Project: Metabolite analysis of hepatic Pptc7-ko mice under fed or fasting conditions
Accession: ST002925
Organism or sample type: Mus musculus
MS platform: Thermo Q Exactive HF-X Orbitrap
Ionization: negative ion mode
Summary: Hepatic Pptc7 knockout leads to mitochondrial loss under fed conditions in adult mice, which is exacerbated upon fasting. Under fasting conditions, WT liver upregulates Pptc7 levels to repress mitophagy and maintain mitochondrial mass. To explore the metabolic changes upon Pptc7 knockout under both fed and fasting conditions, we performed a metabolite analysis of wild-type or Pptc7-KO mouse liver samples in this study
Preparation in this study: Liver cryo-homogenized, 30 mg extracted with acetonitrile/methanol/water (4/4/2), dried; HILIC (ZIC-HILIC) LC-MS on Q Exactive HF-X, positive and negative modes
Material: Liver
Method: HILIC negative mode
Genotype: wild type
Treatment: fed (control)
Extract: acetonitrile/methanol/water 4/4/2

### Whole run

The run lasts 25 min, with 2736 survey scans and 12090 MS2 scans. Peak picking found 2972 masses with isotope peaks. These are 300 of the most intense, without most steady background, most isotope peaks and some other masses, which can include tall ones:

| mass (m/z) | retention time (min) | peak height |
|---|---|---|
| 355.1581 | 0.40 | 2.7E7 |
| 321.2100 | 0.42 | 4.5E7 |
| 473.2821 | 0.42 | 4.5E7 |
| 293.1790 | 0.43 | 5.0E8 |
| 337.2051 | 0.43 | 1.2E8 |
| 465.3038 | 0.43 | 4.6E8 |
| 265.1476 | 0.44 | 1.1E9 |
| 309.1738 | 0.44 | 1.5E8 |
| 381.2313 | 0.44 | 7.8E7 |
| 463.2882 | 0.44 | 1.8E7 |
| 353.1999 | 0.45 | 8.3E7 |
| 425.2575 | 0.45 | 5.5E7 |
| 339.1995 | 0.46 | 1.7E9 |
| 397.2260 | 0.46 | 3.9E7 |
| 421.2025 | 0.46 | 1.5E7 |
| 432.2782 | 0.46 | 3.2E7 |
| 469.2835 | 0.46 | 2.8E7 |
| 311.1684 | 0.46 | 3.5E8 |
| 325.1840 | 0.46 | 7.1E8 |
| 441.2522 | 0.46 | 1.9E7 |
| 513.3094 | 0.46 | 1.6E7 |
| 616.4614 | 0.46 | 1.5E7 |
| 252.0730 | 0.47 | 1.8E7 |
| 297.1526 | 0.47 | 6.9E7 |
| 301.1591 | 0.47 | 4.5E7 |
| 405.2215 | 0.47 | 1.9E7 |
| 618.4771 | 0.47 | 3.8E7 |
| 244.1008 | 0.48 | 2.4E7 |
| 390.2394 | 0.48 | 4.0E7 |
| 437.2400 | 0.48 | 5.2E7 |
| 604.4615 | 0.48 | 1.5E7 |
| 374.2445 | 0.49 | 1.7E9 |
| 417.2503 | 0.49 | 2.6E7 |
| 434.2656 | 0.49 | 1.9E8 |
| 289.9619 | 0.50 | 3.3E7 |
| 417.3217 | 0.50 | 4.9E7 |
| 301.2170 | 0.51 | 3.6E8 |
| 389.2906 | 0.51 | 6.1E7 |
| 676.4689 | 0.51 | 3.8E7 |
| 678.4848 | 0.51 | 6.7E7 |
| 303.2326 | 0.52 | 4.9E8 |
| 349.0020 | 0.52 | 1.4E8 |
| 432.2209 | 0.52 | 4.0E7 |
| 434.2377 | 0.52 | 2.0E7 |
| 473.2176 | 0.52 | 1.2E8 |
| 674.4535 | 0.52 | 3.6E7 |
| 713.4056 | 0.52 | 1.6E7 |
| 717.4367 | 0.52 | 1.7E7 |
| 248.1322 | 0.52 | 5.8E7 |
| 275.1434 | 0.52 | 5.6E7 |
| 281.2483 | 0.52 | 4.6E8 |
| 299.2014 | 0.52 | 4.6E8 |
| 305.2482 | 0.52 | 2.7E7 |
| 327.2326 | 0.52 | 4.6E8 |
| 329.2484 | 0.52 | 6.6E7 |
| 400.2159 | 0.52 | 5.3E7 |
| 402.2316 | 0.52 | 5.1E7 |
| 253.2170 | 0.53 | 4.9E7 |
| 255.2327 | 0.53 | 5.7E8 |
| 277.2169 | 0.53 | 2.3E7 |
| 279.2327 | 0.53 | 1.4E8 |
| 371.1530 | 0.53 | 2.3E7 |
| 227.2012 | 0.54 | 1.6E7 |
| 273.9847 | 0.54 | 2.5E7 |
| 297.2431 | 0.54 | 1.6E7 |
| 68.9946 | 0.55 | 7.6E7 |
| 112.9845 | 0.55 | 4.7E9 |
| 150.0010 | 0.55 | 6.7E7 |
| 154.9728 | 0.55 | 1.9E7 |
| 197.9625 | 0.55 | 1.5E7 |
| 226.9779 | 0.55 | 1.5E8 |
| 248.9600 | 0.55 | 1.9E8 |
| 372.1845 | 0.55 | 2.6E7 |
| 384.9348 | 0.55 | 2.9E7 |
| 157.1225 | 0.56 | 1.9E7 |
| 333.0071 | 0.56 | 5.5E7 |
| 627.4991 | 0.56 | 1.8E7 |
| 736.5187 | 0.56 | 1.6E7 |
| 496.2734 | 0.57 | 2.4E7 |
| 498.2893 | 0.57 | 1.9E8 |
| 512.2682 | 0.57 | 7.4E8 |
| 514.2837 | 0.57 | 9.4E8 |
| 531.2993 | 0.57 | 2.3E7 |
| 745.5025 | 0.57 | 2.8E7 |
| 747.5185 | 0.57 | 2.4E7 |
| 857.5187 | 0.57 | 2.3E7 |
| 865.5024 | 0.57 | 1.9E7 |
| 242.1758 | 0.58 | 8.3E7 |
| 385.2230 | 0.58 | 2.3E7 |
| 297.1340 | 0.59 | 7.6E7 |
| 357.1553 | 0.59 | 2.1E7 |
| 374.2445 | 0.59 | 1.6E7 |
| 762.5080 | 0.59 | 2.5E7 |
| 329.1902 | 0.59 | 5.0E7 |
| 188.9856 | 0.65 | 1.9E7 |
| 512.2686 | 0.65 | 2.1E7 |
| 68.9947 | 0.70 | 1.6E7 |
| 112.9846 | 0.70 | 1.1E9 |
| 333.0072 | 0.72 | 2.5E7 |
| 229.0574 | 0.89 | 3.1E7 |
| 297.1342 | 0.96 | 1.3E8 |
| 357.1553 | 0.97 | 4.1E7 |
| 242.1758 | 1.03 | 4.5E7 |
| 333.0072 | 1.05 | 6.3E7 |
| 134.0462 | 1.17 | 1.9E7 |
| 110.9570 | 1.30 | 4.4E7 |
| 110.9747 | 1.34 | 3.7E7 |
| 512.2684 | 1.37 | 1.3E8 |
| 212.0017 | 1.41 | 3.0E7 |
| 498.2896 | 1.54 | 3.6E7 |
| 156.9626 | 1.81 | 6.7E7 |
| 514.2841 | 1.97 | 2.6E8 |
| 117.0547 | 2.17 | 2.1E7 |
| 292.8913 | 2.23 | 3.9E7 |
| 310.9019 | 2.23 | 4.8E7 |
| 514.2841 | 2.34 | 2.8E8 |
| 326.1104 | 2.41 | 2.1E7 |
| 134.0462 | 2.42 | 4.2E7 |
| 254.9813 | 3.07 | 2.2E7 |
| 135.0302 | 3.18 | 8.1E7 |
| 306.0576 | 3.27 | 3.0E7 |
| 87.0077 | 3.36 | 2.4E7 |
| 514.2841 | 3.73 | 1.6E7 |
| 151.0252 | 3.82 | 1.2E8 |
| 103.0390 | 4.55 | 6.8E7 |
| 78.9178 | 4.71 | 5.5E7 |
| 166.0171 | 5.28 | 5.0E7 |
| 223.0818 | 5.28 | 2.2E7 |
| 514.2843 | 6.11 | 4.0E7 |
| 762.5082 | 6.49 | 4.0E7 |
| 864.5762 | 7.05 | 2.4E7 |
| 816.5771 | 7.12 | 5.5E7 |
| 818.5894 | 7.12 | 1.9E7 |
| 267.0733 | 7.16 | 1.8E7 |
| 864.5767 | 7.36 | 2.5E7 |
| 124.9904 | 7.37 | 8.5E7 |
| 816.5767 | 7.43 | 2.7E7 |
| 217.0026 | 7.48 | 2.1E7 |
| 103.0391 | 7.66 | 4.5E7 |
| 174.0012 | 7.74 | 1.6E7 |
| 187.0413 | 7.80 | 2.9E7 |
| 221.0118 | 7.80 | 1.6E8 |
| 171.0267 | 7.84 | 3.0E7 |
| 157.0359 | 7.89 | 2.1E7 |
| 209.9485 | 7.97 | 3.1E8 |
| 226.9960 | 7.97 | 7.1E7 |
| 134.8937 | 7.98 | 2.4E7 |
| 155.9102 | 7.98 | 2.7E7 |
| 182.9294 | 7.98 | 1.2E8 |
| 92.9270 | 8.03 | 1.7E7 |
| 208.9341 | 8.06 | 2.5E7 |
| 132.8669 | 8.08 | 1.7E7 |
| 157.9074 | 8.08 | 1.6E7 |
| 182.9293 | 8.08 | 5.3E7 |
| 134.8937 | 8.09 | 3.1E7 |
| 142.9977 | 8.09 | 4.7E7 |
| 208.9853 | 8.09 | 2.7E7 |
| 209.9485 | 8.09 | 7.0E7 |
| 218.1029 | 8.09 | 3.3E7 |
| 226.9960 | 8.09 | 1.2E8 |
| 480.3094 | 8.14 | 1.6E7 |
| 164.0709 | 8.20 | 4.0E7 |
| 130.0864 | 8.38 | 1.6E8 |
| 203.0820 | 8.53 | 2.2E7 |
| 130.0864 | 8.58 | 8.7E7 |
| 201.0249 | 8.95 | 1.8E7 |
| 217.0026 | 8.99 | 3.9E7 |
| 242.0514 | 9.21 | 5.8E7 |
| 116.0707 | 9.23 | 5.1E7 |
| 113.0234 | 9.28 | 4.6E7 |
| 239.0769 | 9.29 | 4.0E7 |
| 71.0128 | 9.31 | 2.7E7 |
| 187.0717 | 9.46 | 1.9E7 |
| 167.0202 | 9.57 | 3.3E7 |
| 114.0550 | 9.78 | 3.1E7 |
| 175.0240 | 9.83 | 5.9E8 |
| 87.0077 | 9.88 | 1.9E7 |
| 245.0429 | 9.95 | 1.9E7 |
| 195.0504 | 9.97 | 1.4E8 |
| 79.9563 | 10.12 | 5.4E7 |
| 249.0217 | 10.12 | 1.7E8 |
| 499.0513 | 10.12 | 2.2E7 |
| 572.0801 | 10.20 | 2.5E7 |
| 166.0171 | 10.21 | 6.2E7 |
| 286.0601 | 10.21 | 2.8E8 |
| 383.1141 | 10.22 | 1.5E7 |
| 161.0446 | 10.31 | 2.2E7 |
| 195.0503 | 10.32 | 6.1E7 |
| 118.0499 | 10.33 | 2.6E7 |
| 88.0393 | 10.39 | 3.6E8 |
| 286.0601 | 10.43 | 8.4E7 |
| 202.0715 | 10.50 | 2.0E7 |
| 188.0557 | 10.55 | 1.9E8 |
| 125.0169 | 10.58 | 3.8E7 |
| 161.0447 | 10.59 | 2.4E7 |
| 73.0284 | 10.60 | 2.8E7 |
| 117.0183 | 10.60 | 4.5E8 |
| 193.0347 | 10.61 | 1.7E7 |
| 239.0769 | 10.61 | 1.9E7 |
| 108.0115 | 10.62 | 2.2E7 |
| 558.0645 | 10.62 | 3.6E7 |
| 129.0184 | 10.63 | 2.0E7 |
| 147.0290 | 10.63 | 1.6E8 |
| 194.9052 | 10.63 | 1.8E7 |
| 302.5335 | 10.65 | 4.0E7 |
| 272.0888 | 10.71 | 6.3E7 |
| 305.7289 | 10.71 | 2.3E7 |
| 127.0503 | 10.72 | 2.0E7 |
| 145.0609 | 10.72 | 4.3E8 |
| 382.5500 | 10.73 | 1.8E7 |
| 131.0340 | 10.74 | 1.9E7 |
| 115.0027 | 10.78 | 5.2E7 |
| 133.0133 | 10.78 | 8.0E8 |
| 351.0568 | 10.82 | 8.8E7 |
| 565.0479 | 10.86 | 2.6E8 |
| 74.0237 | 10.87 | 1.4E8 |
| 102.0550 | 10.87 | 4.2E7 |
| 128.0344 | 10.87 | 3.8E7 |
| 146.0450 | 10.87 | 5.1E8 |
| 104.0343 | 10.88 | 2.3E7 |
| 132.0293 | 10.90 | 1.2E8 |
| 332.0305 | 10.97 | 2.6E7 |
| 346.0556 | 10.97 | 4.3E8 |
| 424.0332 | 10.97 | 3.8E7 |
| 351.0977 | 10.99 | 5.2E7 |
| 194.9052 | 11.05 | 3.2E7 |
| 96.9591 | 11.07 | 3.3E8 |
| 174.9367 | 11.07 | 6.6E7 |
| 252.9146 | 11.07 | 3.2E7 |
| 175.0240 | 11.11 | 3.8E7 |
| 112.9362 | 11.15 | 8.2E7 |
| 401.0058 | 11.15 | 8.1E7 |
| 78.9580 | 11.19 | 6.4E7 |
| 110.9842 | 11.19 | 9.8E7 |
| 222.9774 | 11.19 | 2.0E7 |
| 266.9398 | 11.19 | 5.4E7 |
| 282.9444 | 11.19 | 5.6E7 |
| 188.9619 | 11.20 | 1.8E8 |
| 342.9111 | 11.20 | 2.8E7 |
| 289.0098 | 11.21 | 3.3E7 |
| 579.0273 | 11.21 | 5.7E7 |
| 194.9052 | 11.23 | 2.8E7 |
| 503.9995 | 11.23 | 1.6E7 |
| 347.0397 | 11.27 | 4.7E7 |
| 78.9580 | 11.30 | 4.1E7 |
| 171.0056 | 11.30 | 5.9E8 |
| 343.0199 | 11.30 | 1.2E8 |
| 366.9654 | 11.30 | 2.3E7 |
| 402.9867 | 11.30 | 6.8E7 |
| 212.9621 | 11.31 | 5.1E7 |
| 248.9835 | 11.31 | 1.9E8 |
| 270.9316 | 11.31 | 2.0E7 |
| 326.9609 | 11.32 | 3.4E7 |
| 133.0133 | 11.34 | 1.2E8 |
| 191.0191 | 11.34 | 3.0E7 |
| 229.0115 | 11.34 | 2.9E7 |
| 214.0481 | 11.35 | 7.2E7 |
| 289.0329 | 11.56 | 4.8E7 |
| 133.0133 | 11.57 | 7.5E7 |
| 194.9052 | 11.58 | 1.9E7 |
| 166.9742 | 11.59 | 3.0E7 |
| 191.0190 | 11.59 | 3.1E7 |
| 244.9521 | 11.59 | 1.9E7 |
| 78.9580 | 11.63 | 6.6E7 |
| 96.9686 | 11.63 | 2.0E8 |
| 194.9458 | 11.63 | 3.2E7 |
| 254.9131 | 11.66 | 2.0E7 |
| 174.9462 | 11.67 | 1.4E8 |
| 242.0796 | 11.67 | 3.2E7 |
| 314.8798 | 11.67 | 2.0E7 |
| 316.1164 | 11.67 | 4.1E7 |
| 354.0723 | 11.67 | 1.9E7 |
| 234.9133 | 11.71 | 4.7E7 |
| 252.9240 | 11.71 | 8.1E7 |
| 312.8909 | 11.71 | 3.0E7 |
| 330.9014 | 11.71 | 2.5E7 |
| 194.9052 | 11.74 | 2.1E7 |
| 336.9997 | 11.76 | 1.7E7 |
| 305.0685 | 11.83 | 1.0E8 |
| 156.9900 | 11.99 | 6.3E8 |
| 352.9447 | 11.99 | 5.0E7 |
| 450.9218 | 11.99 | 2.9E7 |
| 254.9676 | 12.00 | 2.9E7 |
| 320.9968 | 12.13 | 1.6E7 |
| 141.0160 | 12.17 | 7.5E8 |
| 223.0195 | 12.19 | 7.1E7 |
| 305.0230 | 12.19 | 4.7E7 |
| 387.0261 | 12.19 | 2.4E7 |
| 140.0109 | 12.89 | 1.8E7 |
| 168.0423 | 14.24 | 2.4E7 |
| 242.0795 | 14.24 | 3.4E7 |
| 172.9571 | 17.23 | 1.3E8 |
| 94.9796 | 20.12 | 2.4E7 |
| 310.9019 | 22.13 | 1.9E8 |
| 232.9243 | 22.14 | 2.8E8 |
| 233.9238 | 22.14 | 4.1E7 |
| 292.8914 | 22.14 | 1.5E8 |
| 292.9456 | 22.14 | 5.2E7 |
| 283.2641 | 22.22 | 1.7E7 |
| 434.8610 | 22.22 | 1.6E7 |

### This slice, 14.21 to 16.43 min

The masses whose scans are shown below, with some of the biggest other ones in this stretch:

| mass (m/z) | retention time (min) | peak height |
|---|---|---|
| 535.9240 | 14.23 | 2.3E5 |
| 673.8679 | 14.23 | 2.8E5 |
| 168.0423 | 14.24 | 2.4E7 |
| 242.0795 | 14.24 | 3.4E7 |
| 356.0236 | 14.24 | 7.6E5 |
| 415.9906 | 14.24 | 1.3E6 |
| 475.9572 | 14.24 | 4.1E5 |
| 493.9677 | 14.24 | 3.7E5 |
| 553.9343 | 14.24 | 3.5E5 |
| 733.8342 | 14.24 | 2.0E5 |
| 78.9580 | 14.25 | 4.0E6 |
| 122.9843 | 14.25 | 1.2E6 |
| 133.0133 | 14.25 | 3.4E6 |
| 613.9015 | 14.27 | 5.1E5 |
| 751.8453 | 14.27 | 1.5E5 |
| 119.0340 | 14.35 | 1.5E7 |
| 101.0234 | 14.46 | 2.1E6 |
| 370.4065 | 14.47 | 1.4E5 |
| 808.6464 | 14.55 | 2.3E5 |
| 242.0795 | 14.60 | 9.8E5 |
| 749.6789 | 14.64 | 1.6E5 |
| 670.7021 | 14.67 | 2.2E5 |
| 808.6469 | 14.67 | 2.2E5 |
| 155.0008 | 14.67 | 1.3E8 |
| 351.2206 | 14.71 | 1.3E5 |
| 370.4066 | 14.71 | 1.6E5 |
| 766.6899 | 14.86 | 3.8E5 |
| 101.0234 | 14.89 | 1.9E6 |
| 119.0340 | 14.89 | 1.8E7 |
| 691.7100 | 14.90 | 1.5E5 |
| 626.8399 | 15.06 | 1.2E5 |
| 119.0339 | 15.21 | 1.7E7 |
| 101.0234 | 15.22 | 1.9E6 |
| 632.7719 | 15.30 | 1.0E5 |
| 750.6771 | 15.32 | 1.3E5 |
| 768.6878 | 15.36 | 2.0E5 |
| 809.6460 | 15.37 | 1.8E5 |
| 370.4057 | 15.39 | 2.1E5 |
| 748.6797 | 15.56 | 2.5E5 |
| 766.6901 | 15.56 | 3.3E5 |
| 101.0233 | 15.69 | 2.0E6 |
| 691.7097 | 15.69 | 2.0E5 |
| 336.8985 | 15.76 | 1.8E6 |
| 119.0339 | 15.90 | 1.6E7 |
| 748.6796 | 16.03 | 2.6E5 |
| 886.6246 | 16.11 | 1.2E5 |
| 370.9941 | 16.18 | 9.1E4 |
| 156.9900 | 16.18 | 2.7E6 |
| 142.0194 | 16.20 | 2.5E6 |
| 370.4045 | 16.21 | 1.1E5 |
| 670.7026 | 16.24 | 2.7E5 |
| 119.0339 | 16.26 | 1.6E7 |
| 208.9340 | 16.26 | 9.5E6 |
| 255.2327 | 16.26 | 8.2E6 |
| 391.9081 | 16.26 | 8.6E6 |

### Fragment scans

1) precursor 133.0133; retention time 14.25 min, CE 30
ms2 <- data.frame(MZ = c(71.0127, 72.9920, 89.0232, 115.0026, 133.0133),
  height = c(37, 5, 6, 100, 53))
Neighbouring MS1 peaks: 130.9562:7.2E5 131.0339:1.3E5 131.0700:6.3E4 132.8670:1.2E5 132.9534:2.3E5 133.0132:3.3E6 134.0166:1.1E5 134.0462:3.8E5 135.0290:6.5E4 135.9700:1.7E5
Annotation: Ion C4H5O5-, likely [M-H]- of C4H6O5; structure open. Estimated probability 0.99.
Ranked candidates for C4H6O5 [M-H]-:
- 0.41 Malic acid, O=C(O)CC(O)C(=O)O
- 0.03 2,3-dihydroxy-4-oxobutanoic acid, O=CC(O)C(O)C(=O)O
- 0.56 other
Annotated peaks:
- 71.0127 C3H3O2- (loss of CH2O3)
- 72.9920 C2HO3- (loss of C2H4O2)
- 89.0232 C3H5O3- (loss of CO2)
- 115.0026 C4H3O4- (loss of H2O)
- 133.0133 C4H5O5- precursor

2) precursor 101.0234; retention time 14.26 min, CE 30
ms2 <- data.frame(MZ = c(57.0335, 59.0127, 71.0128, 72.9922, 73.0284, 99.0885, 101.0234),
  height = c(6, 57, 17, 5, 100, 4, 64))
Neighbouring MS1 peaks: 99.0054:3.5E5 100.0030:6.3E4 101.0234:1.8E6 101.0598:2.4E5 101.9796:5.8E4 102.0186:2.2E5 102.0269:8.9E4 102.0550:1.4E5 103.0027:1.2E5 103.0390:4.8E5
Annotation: The ion is C4H5O3-. Estimated probability 0.91.
Annotated peaks:
- 57.0335 C3H5O- (loss of CO2)
- 59.0127 C2H3O2- (loss of C2H2O)
- 71.0128 C3H3O2- (loss of CH2O)
- 72.9922 C2HO3- (loss of C2H4)
- 73.0284 C3H5O2- (loss of CO)
- 101.0234 C4H5O3- precursor

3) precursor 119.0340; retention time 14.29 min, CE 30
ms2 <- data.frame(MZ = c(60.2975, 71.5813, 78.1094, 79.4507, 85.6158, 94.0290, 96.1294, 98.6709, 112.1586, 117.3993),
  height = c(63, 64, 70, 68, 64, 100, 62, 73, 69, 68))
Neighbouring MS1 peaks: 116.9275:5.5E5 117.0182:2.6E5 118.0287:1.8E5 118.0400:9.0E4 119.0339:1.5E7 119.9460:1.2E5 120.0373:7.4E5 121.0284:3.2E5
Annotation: Best ion formula, uncertain: C4H7O4-. Another ion of the same compound would help confirm this. Some main peaks are unassigned, so the spectrum may be mixed.

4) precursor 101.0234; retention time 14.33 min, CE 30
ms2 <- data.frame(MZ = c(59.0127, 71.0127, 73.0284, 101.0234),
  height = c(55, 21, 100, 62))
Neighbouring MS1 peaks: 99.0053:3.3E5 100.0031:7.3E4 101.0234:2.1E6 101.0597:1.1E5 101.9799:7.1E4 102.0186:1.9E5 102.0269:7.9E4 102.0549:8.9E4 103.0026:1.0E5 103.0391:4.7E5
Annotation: The ion is C4H5O3-. Estimated probability 0.91.
Annotated peaks:
- 59.0127 C2H3O2- (loss of C2H2O)
- 71.0127 C3H3O2- (loss of CH2O)
- 73.0284 C3H5O2- (loss of CO)
- 101.0234 C4H5O3- precursor

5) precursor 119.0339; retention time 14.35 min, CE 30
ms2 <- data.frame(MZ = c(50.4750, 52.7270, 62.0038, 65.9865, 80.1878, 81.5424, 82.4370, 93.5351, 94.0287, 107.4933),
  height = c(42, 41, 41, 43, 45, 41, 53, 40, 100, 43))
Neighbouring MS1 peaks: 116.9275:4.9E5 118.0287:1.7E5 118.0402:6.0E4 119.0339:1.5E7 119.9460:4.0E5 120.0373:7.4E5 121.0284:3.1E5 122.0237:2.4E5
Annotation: Best ion formula, uncertain: C4H7O4-. Another ion of the same compound would help confirm this. Some main peaks are unassigned, so the spectrum may be mixed.

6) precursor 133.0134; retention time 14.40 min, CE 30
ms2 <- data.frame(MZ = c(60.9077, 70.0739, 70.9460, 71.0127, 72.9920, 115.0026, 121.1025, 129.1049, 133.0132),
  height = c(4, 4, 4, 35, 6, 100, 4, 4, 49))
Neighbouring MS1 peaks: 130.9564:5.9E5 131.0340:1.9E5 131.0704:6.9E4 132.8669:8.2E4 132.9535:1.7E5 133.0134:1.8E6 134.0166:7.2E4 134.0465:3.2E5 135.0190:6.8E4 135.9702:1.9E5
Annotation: The ion is C4H5O5-. Estimated probability 0.92.
Annotated peaks:
- 71.0127 C3H3O2- (loss of CH2O3)
- 72.9920 C2HO3- (loss of C2H4O2)
- 115.0026 C4H3O4- (loss of H2O)
- 133.0132 C4H5O5- precursor

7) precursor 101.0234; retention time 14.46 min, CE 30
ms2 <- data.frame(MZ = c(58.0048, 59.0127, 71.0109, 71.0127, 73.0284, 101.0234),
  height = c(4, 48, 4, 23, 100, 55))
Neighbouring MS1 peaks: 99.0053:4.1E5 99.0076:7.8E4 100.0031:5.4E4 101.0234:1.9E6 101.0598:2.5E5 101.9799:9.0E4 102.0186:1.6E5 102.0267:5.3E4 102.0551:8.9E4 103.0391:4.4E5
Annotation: The ion is C4H5O3-. Estimated probability 0.91.
Annotated peaks:
- 59.0127 C2H3O2- (loss of C2H2O)
- 71.0127 C3H3O2- (loss of CH2O)
- 73.0284 C3H5O2- (loss of CO)
- 101.0234 C4H5O3- precursor

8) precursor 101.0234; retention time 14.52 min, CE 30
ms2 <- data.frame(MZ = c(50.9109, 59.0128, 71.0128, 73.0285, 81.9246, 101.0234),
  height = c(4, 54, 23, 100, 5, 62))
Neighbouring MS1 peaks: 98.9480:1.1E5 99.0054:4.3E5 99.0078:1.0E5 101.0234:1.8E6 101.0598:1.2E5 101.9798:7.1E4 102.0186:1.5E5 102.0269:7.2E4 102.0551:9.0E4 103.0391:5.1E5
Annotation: The ion is C4H5O3-. Estimated probability 0.91.
Annotated peaks:
- 59.0128 C2H3O2- (loss of C2H2O)
- 71.0128 C3H3O2- (loss of CH2O)
- 73.0285 C3H5O2- (loss of CO)
- 101.0234 C4H5O3- precursor

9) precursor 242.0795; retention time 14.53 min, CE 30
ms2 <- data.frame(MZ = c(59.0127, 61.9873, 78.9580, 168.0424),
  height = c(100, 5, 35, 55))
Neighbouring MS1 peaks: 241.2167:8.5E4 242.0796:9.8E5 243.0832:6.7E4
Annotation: The ion is C7H17NO6P-. Estimated probability 0.95.
Annotated peaks:
- 59.0127 C2H3O2-
- 78.9580 O3P-
- 168.0424 C4H11NO4P- (loss of C3H6O2)

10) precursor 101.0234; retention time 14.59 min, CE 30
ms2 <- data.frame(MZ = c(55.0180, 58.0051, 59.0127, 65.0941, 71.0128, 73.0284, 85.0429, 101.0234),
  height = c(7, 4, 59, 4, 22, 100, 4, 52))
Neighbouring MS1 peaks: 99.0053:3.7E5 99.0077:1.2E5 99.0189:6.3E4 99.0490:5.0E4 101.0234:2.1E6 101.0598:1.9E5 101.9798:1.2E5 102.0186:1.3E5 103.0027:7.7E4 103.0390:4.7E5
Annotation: The ion is C4H5O3-. Estimated probability 0.91.
Annotated peaks:
- 55.0180 C3H3O- (loss of CH2O2)
- 59.0127 C2H3O2- (loss of C2H2O)
- 71.0128 C3H3O2- (loss of CH2O)
- 73.0284 C3H5O2- (loss of CO)
- 101.0234 C4H5O3- precursor

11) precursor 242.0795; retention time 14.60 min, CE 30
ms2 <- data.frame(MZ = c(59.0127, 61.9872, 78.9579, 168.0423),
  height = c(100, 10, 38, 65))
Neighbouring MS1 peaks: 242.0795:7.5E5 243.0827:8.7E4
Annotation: The ion is C7H17NO6P-. Estimated probability 0.95.
Annotated peaks:
- 59.0127 C2H3O2-
- 78.9579 O3P-
- 168.0423 C4H11NO4P- (loss of C3H6O2)

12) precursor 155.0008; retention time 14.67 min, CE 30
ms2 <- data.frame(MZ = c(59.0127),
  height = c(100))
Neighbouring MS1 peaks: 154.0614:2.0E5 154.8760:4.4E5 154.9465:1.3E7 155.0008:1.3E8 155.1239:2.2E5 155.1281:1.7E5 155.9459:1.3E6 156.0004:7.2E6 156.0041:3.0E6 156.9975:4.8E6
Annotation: Best ion formula, uncertain: C3H7O5S-. Another ion of the same compound would help confirm this. Estimated probability 0.52.
Annotated peaks:
- 59.0127 C2H3O2- (loss of CH4O3S)

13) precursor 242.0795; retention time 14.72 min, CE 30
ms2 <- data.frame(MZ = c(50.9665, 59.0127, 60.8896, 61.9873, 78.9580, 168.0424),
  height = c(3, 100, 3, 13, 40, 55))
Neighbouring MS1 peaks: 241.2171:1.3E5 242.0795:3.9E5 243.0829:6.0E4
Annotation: The ion is C7H17NO6P-. Estimated probability 0.95.
Annotated peaks:
- 59.0127 C2H3O2-
- 78.9580 O3P-
- 168.0424 C4H11NO4P- (loss of C3H6O2)

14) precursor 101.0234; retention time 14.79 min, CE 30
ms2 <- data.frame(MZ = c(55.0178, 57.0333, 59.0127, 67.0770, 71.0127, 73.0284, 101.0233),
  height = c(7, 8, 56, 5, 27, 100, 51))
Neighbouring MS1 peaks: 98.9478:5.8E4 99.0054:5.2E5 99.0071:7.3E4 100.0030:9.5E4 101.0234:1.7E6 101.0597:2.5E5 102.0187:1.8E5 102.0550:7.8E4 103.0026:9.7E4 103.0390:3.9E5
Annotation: The ion is C4H5O3-. Estimated probability 0.91.
Annotated peaks:
- 55.0178 C3H3O- (loss of CH2O2)
- 57.0333 C3H5O- (loss of CO2)
- 59.0127 C2H3O2- (loss of C2H2O)
- 71.0127 C3H3O2- (loss of CH2O)
- 73.0284 C3H5O2- (loss of CO)
- 101.0233 C4H5O3- precursor

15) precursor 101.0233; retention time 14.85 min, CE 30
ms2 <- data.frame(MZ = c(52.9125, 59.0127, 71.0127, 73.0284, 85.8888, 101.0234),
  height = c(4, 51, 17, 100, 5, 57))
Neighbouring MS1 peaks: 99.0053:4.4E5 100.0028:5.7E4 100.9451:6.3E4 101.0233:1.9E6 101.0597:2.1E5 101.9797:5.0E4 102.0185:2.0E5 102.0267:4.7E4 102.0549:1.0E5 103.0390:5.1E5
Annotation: The ion is C4H5O3-. Estimated probability 0.91.
Annotated peaks:
- 59.0127 C2H3O2- (loss of C2H2O)
- 71.0127 C3H3O2- (loss of CH2O)
- 73.0284 C3H5O2- (loss of CO)
- 101.0234 C4H5O3- precursor

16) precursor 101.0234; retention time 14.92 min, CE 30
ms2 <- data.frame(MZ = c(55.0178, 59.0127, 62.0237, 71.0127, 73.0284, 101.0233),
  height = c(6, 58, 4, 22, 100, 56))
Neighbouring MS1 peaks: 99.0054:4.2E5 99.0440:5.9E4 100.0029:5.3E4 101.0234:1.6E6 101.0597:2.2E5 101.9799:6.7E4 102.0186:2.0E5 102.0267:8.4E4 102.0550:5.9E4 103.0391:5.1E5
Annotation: The ion is C4H5O3-. Estimated probability 0.91.
Annotated peaks:
- 55.0178 C3H3O- (loss of CH2O2)
- 59.0127 C2H3O2- (loss of C2H2O)
- 71.0127 C3H3O2- (loss of CH2O)
- 73.0284 C3H5O2- (loss of CO)
- 101.0233 C4H5O3- precursor

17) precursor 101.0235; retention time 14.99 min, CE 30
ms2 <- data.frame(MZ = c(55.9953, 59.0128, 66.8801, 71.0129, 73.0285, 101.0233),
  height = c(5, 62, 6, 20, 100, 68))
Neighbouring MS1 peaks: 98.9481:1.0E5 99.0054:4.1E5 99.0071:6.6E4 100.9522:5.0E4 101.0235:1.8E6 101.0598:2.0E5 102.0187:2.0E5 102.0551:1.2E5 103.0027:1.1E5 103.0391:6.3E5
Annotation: The ion is C4H5O3-. Estimated probability 0.91.
Annotated peaks:
- 59.0128 C2H3O2- (loss of C2H2O)
- 71.0129 C3H3O2- (loss of CH2O)
- 73.0285 C3H5O2- (loss of CO)
- 101.0233 C4H5O3- precursor

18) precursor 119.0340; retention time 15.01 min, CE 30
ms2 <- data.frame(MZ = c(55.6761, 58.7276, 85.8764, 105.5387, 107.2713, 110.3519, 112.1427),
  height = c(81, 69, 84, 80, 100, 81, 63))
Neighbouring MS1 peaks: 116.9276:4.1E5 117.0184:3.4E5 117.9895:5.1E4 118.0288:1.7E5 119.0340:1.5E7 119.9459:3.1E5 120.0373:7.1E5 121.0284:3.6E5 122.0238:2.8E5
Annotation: Best ion formula, uncertain: C4H7O4-. Another ion of the same compound would help confirm this. Some main peaks are unassigned, so the spectrum may be mixed.

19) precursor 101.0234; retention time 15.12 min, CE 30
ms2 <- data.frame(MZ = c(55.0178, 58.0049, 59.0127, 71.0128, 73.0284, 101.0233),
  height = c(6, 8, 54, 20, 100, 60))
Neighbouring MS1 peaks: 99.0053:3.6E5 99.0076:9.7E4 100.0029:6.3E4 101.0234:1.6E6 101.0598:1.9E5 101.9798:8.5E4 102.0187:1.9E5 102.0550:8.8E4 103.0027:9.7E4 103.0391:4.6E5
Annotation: The ion is C4H5O3-. Estimated probability 0.91.
Annotated peaks:
- 55.0178 C3H3O- (loss of CH2O2)
- 59.0127 C2H3O2- (loss of C2H2O)
- 71.0128 C3H3O2- (loss of CH2O)
- 73.0284 C3H5O2- (loss of CO)
- 101.0233 C4H5O3- precursor

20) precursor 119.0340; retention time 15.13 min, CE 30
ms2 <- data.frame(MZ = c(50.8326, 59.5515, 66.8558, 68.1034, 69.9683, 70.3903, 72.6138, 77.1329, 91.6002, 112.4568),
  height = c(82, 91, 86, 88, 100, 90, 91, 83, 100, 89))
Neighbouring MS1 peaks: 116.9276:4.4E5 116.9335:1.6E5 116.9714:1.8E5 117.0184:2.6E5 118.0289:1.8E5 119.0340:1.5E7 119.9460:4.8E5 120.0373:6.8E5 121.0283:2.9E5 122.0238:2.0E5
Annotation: Best ion formula, uncertain: C4H7O4-. Another ion of the same compound would help confirm this. Some main peaks are unassigned, so the spectrum may be mixed.

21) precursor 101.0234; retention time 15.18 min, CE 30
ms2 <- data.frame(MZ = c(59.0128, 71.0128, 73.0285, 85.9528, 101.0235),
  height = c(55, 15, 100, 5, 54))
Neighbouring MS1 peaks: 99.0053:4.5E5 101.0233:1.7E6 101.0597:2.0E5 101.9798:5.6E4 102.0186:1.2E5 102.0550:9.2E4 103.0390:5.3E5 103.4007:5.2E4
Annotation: The ion is C4H5O3-. Estimated probability 0.91.
Annotated peaks:
- 59.0128 C2H3O2- (loss of C2H2O)
- 71.0128 C3H3O2- (loss of CH2O)
- 73.0285 C3H5O2- (loss of CO)
- 101.0235 C4H5O3- precursor

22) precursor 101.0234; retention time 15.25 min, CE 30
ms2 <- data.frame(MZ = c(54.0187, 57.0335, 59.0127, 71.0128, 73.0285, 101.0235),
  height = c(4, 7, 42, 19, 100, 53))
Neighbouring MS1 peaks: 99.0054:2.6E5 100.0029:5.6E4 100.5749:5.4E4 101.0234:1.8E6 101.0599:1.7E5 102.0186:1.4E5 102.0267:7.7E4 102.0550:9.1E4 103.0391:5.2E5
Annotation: The ion is C4H5O3-. Estimated probability 0.91.
Annotated peaks:
- 57.0335 C3H5O- (loss of CO2)
- 59.0127 C2H3O2- (loss of C2H2O)
- 71.0128 C3H3O2- (loss of CH2O)
- 73.0285 C3H5O2- (loss of CO)
- 101.0235 C4H5O3- precursor

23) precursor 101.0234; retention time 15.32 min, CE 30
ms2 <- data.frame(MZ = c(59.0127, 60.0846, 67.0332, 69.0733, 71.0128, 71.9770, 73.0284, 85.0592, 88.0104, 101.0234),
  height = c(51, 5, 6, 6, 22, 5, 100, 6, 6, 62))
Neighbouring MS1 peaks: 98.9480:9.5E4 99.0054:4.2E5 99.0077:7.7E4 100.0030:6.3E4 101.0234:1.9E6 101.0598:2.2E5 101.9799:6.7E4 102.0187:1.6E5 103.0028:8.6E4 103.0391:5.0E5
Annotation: The ion is C4H5O3-. Estimated probability 0.91.
Annotated peaks:
- 59.0127 C2H3O2- (loss of C2H2O)
- 71.0128 C3H3O2- (loss of CH2O)
- 73.0284 C3H5O2- (loss of CO)
- 101.0234 C4H5O3- precursor

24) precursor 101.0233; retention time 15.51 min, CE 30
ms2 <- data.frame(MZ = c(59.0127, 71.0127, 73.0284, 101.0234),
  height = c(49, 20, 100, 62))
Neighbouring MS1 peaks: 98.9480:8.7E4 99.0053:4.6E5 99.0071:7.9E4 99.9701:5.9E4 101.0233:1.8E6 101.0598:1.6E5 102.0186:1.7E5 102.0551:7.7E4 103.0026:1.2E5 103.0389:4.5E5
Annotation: The ion is C4H5O3-. Estimated probability 0.91.
Annotated peaks:
- 59.0127 C2H3O2- (loss of C2H2O)
- 71.0127 C3H3O2- (loss of CH2O)
- 73.0284 C3H5O2- (loss of CO)
- 101.0234 C4H5O3- precursor

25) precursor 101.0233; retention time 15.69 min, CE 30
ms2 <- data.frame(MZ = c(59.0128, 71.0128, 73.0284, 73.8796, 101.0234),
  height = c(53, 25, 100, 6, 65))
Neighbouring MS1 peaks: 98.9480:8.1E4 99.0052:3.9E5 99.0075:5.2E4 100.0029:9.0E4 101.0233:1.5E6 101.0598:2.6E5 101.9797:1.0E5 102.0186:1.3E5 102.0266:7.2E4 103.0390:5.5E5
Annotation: The ion is C4H5O3-. Estimated probability 0.91.
Annotated peaks:
- 59.0128 C2H3O2- (loss of C2H2O)
- 71.0128 C3H3O2- (loss of CH2O)
- 73.0284 C3H5O2- (loss of CO)
- 101.0234 C4H5O3- precursor

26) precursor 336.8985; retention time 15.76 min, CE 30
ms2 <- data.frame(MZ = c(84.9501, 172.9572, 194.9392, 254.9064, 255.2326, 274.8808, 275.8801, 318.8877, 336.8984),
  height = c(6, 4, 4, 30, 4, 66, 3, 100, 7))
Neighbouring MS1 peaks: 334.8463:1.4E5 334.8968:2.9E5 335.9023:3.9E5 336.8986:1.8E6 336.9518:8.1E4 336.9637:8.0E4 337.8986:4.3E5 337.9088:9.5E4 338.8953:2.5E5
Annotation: Likely inorganic or metal-containing ion. Estimated probability 0.80.

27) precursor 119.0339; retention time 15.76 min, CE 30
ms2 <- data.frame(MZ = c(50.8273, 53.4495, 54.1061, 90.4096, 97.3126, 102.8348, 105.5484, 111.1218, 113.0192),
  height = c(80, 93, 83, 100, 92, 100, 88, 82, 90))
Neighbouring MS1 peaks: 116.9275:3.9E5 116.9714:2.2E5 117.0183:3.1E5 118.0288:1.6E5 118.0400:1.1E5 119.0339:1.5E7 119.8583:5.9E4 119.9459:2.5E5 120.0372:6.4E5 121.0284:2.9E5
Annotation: Best ion formula, uncertain: C4H7O4-. Another ion of the same compound would help confirm this. Some main peaks are unassigned, so the spectrum may be mixed.

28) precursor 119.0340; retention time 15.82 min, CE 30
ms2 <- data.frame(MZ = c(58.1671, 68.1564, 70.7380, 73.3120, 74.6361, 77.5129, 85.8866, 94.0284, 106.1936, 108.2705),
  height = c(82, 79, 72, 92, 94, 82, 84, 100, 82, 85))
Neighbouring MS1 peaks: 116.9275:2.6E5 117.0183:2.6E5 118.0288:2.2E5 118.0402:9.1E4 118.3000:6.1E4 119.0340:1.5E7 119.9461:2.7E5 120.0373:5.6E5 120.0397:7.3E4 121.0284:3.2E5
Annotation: Best ion formula, uncertain: C4H7O4-. Another ion of the same compound would help confirm this. Some main peaks are unassigned, so the spectrum may be mixed.

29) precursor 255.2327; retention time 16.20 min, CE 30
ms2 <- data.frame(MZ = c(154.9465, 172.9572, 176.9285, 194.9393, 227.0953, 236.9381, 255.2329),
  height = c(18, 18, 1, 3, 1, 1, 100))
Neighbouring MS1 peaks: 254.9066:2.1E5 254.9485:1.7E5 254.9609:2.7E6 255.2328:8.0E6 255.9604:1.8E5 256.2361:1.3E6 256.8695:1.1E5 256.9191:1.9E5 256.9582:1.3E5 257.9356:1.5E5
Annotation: Best ion formula, uncertain: C16H31O2-.

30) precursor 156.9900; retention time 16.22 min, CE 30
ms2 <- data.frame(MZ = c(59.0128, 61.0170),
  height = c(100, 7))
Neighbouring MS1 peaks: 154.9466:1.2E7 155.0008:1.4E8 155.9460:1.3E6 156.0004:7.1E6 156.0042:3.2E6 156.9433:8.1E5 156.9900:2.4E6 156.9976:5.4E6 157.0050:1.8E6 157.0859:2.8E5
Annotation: Mass differences fit H3PO4 to 59.0128. Formula: undetermined. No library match. The spectrum may be mixed.

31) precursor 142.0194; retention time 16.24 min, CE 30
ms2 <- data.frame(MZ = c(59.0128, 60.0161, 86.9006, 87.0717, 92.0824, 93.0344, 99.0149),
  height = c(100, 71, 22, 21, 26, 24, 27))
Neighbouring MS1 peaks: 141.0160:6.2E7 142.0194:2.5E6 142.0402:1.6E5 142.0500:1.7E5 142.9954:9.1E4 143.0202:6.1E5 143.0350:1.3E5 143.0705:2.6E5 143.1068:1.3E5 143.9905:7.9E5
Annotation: Formula: undetermined. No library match.

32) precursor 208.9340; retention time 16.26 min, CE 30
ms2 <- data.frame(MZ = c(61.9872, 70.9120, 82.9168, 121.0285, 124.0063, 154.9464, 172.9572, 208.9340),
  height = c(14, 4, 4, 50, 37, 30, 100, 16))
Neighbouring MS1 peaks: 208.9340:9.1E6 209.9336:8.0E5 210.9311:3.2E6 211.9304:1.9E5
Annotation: Likely metal adduct ion. Estimated probability 0.69.

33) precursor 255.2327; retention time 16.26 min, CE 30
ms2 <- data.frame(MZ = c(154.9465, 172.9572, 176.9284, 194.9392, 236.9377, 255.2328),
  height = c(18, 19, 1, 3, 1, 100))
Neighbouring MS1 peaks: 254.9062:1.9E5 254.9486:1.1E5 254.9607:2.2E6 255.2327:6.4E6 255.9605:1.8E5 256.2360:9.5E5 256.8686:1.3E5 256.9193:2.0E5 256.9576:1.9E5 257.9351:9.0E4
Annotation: Best ion formula, uncertain: C16H31O2-.

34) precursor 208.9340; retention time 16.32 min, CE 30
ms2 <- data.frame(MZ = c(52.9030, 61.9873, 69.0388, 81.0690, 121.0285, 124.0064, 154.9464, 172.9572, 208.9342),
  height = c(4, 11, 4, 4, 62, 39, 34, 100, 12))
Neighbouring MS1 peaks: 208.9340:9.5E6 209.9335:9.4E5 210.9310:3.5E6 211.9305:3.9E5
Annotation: Likely metal adduct ion. Estimated probability 0.69.

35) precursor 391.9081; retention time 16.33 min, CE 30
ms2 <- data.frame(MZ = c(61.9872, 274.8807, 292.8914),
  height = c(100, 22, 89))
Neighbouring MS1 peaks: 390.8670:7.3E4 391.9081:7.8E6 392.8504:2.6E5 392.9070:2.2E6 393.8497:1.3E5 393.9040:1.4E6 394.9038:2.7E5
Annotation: Likely inorganic or metal-containing ion. Estimated probability 0.80.

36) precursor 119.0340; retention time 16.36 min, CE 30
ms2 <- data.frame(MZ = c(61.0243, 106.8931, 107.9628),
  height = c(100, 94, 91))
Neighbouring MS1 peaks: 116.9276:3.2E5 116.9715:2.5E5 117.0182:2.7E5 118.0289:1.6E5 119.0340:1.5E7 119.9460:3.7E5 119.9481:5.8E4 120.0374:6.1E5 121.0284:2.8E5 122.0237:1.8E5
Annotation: Best ion formula, uncertain: C4H7O4-. Another ion of the same compound would help confirm this. Some main peaks are unassigned, so the spectrum may be mixed.

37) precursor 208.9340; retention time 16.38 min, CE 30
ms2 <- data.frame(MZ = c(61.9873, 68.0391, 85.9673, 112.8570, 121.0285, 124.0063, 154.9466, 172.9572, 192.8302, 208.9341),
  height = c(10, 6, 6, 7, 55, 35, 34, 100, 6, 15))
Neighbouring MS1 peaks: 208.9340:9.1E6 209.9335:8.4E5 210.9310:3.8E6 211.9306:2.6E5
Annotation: Likely metal adduct ion. Estimated probability 0.69.

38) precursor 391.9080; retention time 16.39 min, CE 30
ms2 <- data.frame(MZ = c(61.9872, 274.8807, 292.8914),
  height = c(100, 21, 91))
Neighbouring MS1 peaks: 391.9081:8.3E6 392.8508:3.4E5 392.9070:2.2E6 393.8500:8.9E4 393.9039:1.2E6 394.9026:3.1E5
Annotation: Likely inorganic or metal-containing ion. Estimated probability 0.80.

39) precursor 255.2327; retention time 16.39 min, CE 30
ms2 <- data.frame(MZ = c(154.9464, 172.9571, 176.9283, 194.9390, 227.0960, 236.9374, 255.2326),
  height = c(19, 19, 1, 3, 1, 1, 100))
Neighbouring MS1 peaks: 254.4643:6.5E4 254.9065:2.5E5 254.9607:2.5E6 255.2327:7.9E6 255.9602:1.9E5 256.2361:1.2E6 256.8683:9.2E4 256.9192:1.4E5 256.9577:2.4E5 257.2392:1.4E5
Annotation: Best ion formula, uncertain: C16H31O2-.

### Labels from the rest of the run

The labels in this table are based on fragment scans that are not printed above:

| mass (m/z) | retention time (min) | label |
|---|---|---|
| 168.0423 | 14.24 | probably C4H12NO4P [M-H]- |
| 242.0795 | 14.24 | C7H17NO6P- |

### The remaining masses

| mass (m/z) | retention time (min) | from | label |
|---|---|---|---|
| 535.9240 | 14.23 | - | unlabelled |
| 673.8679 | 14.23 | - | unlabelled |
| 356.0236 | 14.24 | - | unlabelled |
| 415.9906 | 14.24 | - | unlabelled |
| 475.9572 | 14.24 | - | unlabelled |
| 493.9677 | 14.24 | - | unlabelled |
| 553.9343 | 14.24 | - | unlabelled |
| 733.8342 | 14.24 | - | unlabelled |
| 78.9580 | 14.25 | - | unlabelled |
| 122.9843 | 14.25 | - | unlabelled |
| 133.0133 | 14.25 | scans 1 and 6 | probably C4H6O5 [M-H]- |
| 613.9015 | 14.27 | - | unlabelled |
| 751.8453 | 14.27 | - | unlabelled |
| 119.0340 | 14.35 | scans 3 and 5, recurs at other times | tentatively C4H7O4- (the spectrum may be mixed) (perhaps background, or a peak's tail) |
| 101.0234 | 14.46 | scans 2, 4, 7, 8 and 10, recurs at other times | C4H5O3- (perhaps background, or a peak's tail) |
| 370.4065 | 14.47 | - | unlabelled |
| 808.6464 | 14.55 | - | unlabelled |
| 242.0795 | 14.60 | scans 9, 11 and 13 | C7H17NO6P- |
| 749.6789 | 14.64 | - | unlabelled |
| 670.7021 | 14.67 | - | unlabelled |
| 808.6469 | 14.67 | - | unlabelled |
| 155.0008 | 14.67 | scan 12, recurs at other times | tentatively C3H7O5S- (perhaps background, or a peak's tail) |
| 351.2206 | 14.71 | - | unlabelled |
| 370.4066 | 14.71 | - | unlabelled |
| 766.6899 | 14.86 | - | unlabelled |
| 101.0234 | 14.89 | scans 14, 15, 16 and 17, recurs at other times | C4H5O3- (perhaps background, or a peak's tail) |
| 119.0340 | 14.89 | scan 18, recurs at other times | tentatively C4H7O4- (the spectrum may be mixed) (perhaps background, or a peak's tail) |
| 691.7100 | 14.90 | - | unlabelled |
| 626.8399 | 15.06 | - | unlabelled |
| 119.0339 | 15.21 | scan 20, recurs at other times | tentatively C4H7O4- (the spectrum may be mixed) (perhaps background, or a peak's tail) |
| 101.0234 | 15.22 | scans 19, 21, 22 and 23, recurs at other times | C4H5O3- (perhaps background, or a peak's tail) |
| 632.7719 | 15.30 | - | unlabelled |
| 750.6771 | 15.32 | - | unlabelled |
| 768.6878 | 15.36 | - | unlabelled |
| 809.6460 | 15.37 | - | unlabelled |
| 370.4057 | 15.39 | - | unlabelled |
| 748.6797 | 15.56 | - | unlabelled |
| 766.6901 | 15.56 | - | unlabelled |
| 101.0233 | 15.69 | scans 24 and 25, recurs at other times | C4H5O3- (perhaps background, or a peak's tail) |
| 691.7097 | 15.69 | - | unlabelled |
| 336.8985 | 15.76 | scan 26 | probably an inorganic or metal-containing ion |
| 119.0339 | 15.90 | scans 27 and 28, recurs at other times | tentatively C4H7O4- (the spectrum may be mixed) (perhaps background, or a peak's tail) |
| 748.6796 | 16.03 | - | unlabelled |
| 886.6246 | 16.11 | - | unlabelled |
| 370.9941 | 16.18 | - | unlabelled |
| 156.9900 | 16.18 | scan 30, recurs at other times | unlabelled (perhaps background, or a peak's tail) |
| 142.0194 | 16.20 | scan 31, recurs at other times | unlabelled (perhaps background, or a peak's tail) |
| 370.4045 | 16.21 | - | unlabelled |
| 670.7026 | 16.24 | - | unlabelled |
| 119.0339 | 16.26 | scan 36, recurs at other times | tentatively C4H7O4- (the spectrum may be mixed) (perhaps background, or a peak's tail) |
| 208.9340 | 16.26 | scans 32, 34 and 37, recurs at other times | probably a metal adduct ion (perhaps background, or a peak's tail) |
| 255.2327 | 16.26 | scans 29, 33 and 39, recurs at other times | tentatively C16H31O2- (perhaps background, or a peak's tail) |
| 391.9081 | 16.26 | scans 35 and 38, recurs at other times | probably an inorganic or metal-containing ion (perhaps background, or a peak's tail) |